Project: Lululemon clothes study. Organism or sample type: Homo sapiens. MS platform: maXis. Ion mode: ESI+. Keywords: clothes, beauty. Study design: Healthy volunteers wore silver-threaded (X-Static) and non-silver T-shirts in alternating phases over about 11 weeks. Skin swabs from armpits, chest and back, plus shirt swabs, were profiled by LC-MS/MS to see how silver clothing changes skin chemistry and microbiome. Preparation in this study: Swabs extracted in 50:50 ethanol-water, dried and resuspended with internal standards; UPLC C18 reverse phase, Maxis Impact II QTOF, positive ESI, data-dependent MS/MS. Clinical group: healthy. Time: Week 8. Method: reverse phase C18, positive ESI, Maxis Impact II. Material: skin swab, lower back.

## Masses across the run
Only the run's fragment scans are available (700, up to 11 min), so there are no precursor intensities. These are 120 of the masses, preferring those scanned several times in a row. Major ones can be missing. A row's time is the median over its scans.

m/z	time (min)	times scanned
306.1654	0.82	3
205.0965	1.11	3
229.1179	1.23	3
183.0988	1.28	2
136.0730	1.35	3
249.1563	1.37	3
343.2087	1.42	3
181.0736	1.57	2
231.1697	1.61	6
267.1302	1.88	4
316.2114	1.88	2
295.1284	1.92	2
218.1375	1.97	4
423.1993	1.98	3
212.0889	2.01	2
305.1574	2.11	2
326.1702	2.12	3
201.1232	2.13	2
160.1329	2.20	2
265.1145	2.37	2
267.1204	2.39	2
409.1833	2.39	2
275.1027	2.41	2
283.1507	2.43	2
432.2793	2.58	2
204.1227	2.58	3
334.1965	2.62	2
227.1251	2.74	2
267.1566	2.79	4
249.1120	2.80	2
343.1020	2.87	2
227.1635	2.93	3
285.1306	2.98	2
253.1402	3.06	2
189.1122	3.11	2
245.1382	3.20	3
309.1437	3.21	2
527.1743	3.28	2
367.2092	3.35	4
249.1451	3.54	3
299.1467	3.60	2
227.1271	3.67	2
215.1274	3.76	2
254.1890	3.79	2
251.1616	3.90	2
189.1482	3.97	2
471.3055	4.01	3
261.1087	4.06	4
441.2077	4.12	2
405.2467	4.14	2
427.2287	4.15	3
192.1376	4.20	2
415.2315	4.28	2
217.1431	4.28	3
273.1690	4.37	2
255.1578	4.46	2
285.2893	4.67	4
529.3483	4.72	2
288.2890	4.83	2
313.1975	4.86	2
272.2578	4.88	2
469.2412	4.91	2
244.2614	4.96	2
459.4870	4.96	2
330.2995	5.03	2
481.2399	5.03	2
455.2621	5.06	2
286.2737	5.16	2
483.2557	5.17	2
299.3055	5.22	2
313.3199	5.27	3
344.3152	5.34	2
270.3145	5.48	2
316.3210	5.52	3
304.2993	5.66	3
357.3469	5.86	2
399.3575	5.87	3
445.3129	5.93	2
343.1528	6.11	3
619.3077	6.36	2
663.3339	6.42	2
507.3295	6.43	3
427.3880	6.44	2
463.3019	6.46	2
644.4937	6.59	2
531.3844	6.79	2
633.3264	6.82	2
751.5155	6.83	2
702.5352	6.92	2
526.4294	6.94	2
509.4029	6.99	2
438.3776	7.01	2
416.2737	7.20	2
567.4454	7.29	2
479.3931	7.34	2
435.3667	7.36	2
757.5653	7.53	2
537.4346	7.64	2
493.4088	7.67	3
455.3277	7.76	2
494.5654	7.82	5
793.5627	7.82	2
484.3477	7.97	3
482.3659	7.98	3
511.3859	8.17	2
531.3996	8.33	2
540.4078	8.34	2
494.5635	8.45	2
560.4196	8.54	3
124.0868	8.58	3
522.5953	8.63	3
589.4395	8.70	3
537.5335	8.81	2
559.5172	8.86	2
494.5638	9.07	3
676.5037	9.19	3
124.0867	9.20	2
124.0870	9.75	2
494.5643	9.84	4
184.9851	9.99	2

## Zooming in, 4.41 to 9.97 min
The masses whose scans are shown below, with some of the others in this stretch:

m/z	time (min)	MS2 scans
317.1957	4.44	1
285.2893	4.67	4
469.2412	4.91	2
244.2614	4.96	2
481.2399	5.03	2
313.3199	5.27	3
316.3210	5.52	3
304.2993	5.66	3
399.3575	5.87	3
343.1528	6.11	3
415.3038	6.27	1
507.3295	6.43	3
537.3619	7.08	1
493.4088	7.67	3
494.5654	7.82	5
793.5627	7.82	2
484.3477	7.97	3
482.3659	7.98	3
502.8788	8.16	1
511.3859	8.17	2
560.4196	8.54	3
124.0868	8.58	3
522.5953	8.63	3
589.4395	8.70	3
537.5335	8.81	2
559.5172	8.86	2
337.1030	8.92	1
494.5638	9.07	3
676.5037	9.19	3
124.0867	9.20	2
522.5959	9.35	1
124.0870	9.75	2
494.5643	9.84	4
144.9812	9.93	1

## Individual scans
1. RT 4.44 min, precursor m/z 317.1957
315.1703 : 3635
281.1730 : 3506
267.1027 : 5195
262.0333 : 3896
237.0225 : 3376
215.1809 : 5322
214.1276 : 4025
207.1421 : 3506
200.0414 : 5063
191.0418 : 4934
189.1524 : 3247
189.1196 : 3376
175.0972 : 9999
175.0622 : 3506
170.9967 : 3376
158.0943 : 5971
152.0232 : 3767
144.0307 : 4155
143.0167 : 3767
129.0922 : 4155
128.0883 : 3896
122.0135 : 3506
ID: Precursor loses 2 H2O to 281.1730. No confident formula. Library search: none.

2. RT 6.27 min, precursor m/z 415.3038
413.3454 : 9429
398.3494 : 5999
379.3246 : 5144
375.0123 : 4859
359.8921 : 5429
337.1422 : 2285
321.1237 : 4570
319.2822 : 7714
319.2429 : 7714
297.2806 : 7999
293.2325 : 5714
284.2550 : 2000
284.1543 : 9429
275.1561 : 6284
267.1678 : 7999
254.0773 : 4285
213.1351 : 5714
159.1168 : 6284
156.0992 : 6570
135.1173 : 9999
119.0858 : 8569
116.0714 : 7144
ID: Precursor loses HCl to 379.3246. Fragments with one fitting formula: 116.0714 C5H10NO2+. No confident formula. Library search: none.

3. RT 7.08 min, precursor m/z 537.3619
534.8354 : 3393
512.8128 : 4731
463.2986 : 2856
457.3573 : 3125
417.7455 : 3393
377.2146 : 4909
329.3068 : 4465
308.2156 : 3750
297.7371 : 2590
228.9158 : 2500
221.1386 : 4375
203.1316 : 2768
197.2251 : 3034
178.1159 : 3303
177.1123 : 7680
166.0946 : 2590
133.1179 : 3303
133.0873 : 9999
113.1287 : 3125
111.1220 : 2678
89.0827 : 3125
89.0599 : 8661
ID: Fragments with one fitting formula: 89.0599 C4H9O2+. No confident formula. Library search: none.

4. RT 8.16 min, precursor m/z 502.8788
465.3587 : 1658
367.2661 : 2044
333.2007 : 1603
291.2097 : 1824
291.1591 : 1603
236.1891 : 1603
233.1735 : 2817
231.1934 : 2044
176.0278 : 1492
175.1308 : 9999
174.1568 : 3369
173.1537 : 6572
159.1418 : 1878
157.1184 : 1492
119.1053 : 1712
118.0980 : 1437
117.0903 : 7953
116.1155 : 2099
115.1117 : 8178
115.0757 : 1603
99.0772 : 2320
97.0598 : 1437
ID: Fragments with one fitting formula: 119.1053 C6H15O2+, 118.0980 C4H12N3O+. No confident formula. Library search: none.

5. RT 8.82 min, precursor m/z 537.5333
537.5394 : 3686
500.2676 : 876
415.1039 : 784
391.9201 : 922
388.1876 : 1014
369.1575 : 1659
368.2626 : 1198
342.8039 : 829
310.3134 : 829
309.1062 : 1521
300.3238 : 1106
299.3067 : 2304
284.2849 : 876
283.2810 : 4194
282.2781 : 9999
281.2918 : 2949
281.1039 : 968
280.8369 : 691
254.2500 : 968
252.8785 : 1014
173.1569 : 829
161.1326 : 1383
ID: Tentatively N-[2-(hexadecanoylamino)ethyl]hexadecanamide, CCCCCCCCCCCCCCCC(=O)NCCNC(=O)CCCCCCCCCCCCCCC or a related isomer (C34H68N2O2, [M+H]+). Class: Fatty Acyls. A better scan would help confirm this.
Peaks:
  537.5394: precursor
  310.3134: C20H40NO+
  300.3238: C19H42NO+
  299.3067: C18H39N2O+
  282.2781: C18H36NO+
  254.2500: C16H32NO+
  161.1326: C12H17+

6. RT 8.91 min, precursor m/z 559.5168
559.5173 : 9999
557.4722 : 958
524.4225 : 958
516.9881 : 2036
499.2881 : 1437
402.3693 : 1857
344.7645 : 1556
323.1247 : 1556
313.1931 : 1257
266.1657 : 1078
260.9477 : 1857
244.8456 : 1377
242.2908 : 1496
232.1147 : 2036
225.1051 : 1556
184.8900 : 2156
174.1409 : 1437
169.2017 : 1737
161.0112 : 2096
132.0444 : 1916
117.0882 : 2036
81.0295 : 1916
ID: Elutes with scan 5, and together they fit one molecule, C34H68N2O2, as [M+H]+ there and [M+Na]+ here. That would make the ion C34H68N2NaO2+.

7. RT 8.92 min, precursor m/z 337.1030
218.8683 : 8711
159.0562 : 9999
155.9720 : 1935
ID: Best ion formula, uncertain: C18H18NaO5+. Another ion of the same compound would help confirm this.

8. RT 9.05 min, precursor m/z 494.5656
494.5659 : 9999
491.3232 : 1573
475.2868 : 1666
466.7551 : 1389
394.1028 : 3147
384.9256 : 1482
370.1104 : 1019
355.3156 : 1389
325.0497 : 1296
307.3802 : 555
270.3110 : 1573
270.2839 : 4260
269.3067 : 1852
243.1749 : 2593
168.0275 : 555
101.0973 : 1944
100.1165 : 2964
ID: Best ion formula, uncertain: C34H72N+. A better scan would help confirm this. Much of the strong signal is not assigned to this ion.

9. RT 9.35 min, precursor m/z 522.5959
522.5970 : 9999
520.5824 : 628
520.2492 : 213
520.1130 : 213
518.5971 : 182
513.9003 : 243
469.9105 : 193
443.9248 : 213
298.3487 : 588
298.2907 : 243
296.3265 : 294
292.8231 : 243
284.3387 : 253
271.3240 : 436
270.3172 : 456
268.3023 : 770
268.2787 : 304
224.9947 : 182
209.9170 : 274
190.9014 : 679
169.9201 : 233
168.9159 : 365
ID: Best ion formula, uncertain: C36H76N+.

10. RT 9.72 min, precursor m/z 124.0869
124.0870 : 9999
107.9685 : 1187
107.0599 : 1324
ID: Likely formula C6H9N3 ([M+H]+, ion C6H10N3+). A better scan would help confirm this.
Structure candidates for C6H9N3 [M+H]+, most likely first:
  N'-pyridin-4-ylmethanediamine, NCNc1ccncc1 (9%)
  1,2,4,5-tetrahydropyrazolo[1,5-a]pyrazine, C1=CN2NCC=C2CN1 (5%)
  6-methyl-1,4-diazepin-6-amine, CC1(N)C=NC=CN=C1 (4%)
  something else (82%)
Peaks:
  124.0870: precursor
  107.0599: C6H7N2+ (loss of NH3)

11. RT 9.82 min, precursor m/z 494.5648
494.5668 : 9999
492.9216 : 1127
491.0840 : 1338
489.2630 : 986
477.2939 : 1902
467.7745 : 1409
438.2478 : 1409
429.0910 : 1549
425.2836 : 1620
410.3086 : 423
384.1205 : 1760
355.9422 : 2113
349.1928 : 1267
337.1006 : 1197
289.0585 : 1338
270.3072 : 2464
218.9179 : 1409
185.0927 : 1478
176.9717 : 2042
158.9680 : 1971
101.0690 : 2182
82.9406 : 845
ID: Best ion formula, uncertain: C34H72N+. A better scan would help confirm this. Much of the strong signal is not assigned to this ion.

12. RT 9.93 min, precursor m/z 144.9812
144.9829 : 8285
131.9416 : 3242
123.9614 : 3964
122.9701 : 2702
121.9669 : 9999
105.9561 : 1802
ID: Best ion formula, uncertain: C5H2N2NaS+. A better scan would help confirm this. Much of the strong signal is not assigned to this ion.

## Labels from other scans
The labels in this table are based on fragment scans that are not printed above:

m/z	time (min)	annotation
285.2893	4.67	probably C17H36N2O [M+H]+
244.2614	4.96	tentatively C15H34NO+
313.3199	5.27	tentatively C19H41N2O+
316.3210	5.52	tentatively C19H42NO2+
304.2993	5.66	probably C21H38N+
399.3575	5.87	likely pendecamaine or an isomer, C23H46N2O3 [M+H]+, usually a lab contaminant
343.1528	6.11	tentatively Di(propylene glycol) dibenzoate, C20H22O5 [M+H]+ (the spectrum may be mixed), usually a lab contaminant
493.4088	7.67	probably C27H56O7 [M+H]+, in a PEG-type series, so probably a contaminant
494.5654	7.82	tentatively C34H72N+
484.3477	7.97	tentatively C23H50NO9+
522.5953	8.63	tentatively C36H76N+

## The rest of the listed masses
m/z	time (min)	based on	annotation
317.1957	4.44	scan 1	not assigned
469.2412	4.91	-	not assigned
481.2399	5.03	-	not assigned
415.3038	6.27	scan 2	not assigned
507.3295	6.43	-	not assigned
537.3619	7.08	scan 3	not assigned
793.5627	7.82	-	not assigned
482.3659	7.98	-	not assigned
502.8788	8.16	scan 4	not assigned
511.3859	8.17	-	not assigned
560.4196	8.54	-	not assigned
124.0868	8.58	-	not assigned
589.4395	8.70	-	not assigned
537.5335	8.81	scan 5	tentatively N-[2-(hexadecanoylamino)ethyl]hexadecanamide or an isomer, C34H68N2O2 [M+H]+, usually a lab contaminant
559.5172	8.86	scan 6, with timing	probably [M+Na]+ of the molecule that gives 537.5335 (tentatively N-[2-(hexadecanoylamino)ethyl]hexadecanamide or an isomer), usually a lab contaminant
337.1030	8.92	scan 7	tentatively C18H18NaO5+
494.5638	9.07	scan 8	tentatively C34H72N+ (the spectrum may be mixed)
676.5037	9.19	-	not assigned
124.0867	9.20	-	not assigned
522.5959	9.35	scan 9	tentatively C36H76N+
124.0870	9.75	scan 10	probably C6H9N3 [M+H]+
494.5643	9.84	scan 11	tentatively C34H72N+ (the spectrum may be mixed)
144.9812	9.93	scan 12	tentatively C5H2N2NaS+ (the spectrum may be mixed)

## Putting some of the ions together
- At 8.81 min, 2 masses probably come from one molecule, tentatively N-[2-(hexadecanoylamino)ethyl]hexadecanamide or an isomer (C34H68N2O2), usually a lab contaminant: 537.5335 [M+H]+ and 559.5172 [M+Na]+.